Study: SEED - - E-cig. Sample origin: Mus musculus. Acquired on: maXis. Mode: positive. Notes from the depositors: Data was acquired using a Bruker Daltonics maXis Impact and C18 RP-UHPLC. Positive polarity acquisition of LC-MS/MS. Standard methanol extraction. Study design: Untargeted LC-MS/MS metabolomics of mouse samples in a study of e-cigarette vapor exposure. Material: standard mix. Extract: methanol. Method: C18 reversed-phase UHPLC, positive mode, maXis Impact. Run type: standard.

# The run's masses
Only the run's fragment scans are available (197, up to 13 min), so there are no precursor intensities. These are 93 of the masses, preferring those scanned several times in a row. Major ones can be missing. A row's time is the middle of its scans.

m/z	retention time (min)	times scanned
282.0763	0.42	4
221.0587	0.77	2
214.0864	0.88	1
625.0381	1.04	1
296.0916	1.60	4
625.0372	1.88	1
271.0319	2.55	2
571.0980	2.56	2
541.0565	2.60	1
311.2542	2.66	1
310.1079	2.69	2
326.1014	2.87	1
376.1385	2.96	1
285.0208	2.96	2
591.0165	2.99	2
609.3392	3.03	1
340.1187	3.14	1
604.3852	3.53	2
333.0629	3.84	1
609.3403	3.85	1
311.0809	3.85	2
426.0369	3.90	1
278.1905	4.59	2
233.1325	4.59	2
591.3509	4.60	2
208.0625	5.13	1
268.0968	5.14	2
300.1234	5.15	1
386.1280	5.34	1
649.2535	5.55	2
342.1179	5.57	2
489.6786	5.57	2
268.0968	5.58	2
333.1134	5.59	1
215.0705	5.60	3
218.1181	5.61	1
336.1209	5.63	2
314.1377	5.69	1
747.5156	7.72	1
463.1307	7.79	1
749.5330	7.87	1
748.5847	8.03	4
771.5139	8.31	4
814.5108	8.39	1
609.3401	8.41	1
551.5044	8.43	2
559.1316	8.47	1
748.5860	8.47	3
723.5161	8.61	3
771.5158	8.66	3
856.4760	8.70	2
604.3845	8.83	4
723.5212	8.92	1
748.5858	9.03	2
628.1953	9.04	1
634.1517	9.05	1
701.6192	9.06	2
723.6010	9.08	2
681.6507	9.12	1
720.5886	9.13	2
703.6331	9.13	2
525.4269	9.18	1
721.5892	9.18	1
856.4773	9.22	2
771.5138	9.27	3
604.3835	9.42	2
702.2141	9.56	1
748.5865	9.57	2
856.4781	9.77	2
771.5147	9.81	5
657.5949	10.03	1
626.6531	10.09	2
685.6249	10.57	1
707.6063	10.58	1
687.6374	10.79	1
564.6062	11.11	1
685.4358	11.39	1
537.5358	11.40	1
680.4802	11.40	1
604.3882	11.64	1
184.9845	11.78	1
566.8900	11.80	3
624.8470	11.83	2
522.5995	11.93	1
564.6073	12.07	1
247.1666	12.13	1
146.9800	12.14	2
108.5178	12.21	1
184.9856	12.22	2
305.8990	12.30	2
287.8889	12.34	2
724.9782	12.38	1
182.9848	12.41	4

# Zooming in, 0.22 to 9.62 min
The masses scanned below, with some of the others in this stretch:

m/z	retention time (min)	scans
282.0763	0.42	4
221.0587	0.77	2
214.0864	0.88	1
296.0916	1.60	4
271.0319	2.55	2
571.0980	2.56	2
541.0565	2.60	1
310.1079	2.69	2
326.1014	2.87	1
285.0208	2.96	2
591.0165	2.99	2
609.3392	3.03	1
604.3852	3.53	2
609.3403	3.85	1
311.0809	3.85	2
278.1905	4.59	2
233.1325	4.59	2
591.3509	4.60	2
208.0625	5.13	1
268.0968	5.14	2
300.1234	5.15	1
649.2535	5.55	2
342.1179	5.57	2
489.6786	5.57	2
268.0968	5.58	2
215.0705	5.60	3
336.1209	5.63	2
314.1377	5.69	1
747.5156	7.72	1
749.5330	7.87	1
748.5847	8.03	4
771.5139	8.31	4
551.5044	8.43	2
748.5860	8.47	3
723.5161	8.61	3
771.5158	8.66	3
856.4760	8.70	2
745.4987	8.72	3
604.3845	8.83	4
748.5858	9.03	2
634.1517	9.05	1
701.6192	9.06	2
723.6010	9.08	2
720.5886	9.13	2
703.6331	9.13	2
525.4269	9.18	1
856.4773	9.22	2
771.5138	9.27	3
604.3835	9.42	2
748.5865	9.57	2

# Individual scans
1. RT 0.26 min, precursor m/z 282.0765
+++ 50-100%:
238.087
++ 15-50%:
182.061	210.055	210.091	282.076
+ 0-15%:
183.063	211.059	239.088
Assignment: Ion C16H12NO4+, likely [M+H]+ of C16H11NO4; structure open.
Annotated peaks:
210.055 C13H8NO2+ (C3H4O2 lost)
210.091 C14H12NO+ (C2O3 lost)
238.087 C15H12NO2+ (CO2 lost)
282.076 C16H12NO4+ precursor

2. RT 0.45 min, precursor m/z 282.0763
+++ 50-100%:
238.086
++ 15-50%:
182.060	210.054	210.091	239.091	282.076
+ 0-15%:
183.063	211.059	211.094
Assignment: Ion C16H12NO4+, likely [M+H]+ of C16H11NO4; structure open.
Annotated peaks:
182.060 C12H8NO+
210.054 C13H8NO2+ (C3H4O2 lost)
210.091 C14H12NO+ (C2O3 lost)
238.086 C15H12NO2+ (CO2 lost)
282.076 C16H12NO4+ precursor

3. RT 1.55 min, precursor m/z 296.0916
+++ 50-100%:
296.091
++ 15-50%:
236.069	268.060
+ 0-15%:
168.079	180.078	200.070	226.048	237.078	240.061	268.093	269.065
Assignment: Best ion formula, uncertain: C17H14NO4+.
Annotated peaks:
168.079 C12H10N+
180.078 C13H10N+
200.070 C12H10NO2+ (C5H4O2 lost)
226.048 C13H8NO3+ (C4H6O lost)
236.069 C15H10NO2+ (C2H4O2 lost)
268.060 C15H10NO4+ (C2H4 lost)
296.091 C17H14NO4+ precursor

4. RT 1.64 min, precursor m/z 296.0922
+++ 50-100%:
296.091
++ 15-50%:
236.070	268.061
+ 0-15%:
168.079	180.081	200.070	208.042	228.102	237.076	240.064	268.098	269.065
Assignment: Best ion formula, uncertain: C17H14NO4+.
Annotated peaks:
168.079 C12H10N+
180.081 C13H10N+
200.070 C12H10NO2+ (C5H4O2 lost)
236.070 C15H10NO2+ (C2H4O2 lost)
240.064 C14H10NO3+ (C3H4O lost)
268.061 C15H10NO4+ (C2H4 lost)
268.098 C16H14NO3+ (CO lost)
296.091 C17H14NO4+ precursor

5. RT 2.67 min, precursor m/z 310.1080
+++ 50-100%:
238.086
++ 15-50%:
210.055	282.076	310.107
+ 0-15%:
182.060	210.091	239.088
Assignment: Best ion formula, uncertain: C18H16NO4+.
Annotated peaks:
182.060 C12H8NO+
210.055 C13H8NO2+
210.091 C14H12NO+
238.086 C15H12NO2+ (C3H4O2 lost)
282.076 C16H12NO4+ (C2H4 lost)
310.107 C18H16NO4+ precursor

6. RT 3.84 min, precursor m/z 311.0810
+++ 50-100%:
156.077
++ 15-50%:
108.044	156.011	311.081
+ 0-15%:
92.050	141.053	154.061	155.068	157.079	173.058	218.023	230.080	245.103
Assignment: [M+H]+ of C12H14N4O4S, probably Sulfadimethoxine, COc1cc(NS(=O)(=O)c2ccc(N)cc2)nc(OC)n1. Class: Benzene and substituted derivatives.
Chance of each structure for C12H14N4O4S [M+H]+:
Sulfadimethoxine, COc1cc(NS(=O)(=O)c2ccc(N)cc2)nc(OC)n1 0.79
sulphamoprine, COc1cc(OC)nc(NS(=O)(=O)c2ccc(N)cc2)n1 0.09
Sulfadoxine, COc1ncnc(NS(=O)(=O)c2ccc(N)cc2)c1OC 0.05
other 0.07
Annotated peaks:
92.050 C6H6N+
108.044 C6H6NO+
141.053 C7H9O3+
154.061 C6H8N3O2+
156.011 C6H6NO2S+
156.077 C6H10N3O2+
218.023 C6H8N3O4S+ (C6H7N lost)
245.103 C12H13N4O2+ (H2O2S lost)
311.081 C12H15N4O4S+ precursor

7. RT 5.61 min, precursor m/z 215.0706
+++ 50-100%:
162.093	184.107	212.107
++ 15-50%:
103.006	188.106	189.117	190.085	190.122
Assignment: Reads as calcium adduct ion (CaC8H14N3Na+).

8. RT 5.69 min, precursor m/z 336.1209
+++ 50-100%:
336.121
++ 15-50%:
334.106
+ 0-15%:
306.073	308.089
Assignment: Composition C18H19NNaO4+; not identified further. This scan alone may not settle the call.

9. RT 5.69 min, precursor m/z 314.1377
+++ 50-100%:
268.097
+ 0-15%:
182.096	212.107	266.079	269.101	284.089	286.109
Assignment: [M+H]+ of C18H19NO4, probably Coumarin 314, CCOC(=O)c1cc2cc3c4c(c2oc1=O)CCCN4CCC3. Class: Coumarins and derivatives.
Chance of each structure for C18H19NO4 [M+H]+:
Coumarin 314, CCOC(=O)c1cc2cc3c4c(c2oc1=O)CCCN4CCC3 0.88
other 0.12
Annotated peaks:
182.096 C13H12N+
212.107 C14H14NO+
266.079 C16H12NO3+
268.097 C16H14NO3+ (C2H6O lost)
284.089 C16H14NO4+ (C2H6 lost)

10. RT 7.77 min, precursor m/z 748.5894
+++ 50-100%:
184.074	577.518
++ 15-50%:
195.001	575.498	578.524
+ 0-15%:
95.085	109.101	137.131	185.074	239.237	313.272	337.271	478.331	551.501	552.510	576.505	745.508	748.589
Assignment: Probably PC 33:0, C41H82NO8P, as [M+H]+.
Annotated peaks:
95.085 C7H11+
109.101 C8H13+
137.131 C10H17+
239.237 C16H31O+
313.272 C19H37O3+
337.271 C21H37O3+
478.331 C24H49NO6P+
551.501 C35H67O4+
552.510 C38H66NO+
576.505 C33H71NO4P+
577.518 C37H69O4+
748.589 C41H83NO8P+ precursor

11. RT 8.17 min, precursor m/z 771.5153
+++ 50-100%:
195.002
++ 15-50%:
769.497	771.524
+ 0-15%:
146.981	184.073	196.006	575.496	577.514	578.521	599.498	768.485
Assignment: Ion C40H77NaO10P+, likely [M+Na]+ of C40H77O10P; structure open. Class: Glycerophospholipids.
Annotated peaks:
146.981 C2H5NaO4P+
195.002 C3H9NaO6P+

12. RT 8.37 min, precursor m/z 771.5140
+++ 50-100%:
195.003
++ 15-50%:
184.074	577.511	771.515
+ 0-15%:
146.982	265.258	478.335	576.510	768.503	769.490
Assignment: Best ion formula, uncertain: C40H77NaO10P+.
Annotated peaks:
146.982 C2H5NaO4P+
771.515 C40H77NaO10P+ precursor

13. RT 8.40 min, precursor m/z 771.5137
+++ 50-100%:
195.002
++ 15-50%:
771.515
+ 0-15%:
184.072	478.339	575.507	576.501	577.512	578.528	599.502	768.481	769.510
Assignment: Ion C40H77NaO10P+, likely [M+Na]+ of C40H77O10P; structure open. Class: Glycerophospholipids.
Annotated peaks:
195.002 C3H9NaO6P+

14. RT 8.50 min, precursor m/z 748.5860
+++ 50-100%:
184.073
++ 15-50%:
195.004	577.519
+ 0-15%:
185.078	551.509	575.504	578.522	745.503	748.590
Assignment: Fragments are those of a phosphatidylcholine. Mass fits PC 33:0, C41H82NO8P, as [M+H]+.
Annotated peaks:
184.073 C5H15NO4P+
195.004 C5H8O6P+
577.519 C37H69O4+
748.590 C41H83NO8P+ precursor

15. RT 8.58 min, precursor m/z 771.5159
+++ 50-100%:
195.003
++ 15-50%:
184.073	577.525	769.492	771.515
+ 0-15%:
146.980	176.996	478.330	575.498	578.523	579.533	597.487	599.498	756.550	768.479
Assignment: Ion C40H77NaO10P+, likely [M+Na]+ of C40H77O10P; structure open. Class: Glycerophospholipids. This scan alone may not settle the call.
Annotated peaks:
146.980 C2H5NaO4P+
771.515 C40H77NaO10P+ precursor

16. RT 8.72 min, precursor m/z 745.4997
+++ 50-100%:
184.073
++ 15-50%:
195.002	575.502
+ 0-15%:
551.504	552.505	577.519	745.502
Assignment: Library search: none. Formula candidates: C38H75NaO10P+, score 0.46.

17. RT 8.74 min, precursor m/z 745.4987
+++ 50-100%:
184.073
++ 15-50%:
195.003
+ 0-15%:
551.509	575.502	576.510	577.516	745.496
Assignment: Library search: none. Formula candidates: C42H69N2O9+, score 0.09.

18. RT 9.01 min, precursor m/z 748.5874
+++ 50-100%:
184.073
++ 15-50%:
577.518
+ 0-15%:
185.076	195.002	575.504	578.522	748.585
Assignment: Fragments are those of a phosphatidylcholine. Mass fits PC 33:0, C41H82NO8P, as [M+H]+.
Annotated peaks:
577.518 C37H69O4+
748.585 C41H83NO8P+ precursor

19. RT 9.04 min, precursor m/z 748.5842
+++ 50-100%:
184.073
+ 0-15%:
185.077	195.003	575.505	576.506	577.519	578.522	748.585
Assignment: PC 33:0, C41H82NO8P, [M+H]+; phosphatidylcholine by its class-specific fragments.
Annotated peaks:
184.073 C5H15NO4P+

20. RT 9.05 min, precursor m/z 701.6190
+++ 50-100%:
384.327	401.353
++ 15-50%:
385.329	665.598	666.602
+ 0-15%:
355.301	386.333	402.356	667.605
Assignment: Best ion formula, uncertain: C44H81N2O4+. Class: Fatty Acyls.
Chance of each structure for C44H80N2O4 [M+H]+:
CCCCCCC(O)CCCCCCCCCCC(=O)NCc1cccc(CNC(=O)CCCCCCCCCCC(O)CCCCCC)c1 0.28
CCCCCCC(O)CCCCCCCCCCC(=O)NCc1ccc(CNC(=O)CCCCCCCCCCC(O)CCCCCC)cc1 0.17
CCCCCCCC(O)CCCCCCCCCC(=O)NCc1cccc(CNC(=O)CCCCCCCCCC(O)CCCCCCC)c1 0.03
other 0.52
Annotated peaks:
355.301 C25H39O+
384.327 C26H42NO+
401.353 C26H45N2O+
665.598 C44H77N2O2+ (2 H2O lost)

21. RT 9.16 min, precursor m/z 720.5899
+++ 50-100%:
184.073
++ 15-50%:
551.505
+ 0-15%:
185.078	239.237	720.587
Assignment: Lipid: PC O-32:0 (C40H82NO7P, [M+H]+). Sum composition; the individual chains are not resolved.
Annotated peaks:
239.237 C16H31O+

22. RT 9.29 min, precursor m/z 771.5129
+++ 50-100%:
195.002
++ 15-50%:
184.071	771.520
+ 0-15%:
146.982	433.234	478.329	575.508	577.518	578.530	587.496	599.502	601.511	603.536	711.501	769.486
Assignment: Ion C40H77NaO10P+, likely [M+Na]+ of C40H77O10P; structure open. Class: Glycerophospholipids.
Annotated peaks:
195.002 C3H9NaO6P+
603.536 C39H71O4+
771.520 C40H77NaO10P+ precursor

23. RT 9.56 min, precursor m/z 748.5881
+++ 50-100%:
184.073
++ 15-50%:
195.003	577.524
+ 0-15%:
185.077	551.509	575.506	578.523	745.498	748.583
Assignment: Level 3: PC 33:0 | C41H82NO8P | [M+H]+. Sum composition; the individual chains are not resolved.
Annotated peaks:
195.003 C5H8O6P+
748.583 C41H83NO8P+ precursor

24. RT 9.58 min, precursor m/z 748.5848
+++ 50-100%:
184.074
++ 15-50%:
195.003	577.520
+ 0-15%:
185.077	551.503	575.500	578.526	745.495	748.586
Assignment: phosphatidylcholine; PC 33:0; C41H82NO8P; [M+H]+.

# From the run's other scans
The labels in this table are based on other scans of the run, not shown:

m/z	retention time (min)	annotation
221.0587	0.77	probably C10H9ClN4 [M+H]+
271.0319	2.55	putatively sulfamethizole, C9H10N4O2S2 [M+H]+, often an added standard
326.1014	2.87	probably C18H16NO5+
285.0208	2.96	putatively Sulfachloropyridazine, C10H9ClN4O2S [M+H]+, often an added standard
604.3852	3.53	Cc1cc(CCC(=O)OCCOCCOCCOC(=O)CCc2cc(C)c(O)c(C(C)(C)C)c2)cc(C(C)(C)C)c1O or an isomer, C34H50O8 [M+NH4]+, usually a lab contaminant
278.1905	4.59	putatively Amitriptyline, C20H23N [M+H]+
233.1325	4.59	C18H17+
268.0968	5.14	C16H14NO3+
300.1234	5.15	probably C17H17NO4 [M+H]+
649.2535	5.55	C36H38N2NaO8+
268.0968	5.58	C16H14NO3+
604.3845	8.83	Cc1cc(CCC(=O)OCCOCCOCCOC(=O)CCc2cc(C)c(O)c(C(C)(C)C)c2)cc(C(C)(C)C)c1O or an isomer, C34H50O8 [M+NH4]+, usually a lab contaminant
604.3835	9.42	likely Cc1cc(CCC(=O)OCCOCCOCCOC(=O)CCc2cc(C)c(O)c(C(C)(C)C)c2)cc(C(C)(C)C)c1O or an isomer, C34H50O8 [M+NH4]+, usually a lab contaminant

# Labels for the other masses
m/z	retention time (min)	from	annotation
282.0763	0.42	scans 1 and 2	probably C16H11NO4 [M+H]+
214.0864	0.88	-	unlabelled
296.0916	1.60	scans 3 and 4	tentatively C17H14NO4+
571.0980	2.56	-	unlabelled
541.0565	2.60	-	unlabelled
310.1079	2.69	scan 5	tentatively C18H16NO4+
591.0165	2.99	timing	probably [2M+Na]+ of the molecule that gives 285.0208 (putatively Sulfachloropyridazine), often an added standard
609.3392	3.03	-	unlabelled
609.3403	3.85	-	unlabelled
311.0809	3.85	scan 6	likely Sulfadimethoxine, C12H14N4O4S [M+H]+, often an added standard
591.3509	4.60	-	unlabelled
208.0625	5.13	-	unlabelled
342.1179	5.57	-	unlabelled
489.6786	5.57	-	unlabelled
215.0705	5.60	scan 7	probably a calcium adduct ion
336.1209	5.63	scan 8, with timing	probably [M+Na]+ of the molecule that gives 314.1377 (likely Coumarin 314), usually a lab contaminant
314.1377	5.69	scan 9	likely Coumarin 314, C18H19NO4 [M+H]+, usually a lab contaminant
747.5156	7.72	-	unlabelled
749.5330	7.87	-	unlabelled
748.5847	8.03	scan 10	likely PC 33:0, C41H82NO8P [M+H]+
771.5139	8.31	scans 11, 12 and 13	probably C40H77O10P [M+Na]+
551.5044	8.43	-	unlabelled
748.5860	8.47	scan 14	PC 33:0, C41H82NO8P [M+H]+
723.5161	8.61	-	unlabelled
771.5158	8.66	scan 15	probably C40H77O10P [M+Na]+
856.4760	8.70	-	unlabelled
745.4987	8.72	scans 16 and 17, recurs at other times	unlabelled (perhaps background, or a peak's tail)
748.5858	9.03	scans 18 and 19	PC 33:0, C41H82NO8P [M+H]+
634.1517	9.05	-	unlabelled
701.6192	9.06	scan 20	tentatively C44H81N2O4+
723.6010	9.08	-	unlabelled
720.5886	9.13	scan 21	PC O-32:0, C40H82NO7P [M+H]+
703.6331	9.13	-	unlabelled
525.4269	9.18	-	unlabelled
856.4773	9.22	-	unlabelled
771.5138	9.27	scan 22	probably C40H77O10P [M+Na]+
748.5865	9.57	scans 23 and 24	PC 33:0, C41H82NO8P [M+H]+

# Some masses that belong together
- At 2.96 min, 2 masses probably come from one molecule, putatively Sulfachloropyridazine (C10H9ClN4O2S), often an added standard: 285.0208 [M+H]+ and 591.0165 [2M+Na]+.
- At 5.69 min, 2 masses probably come from one molecule, likely Coumarin 314 (C18H19NO4), usually a lab contaminant: 314.1377 [M+H]+ and 336.1209 [M+Na]+.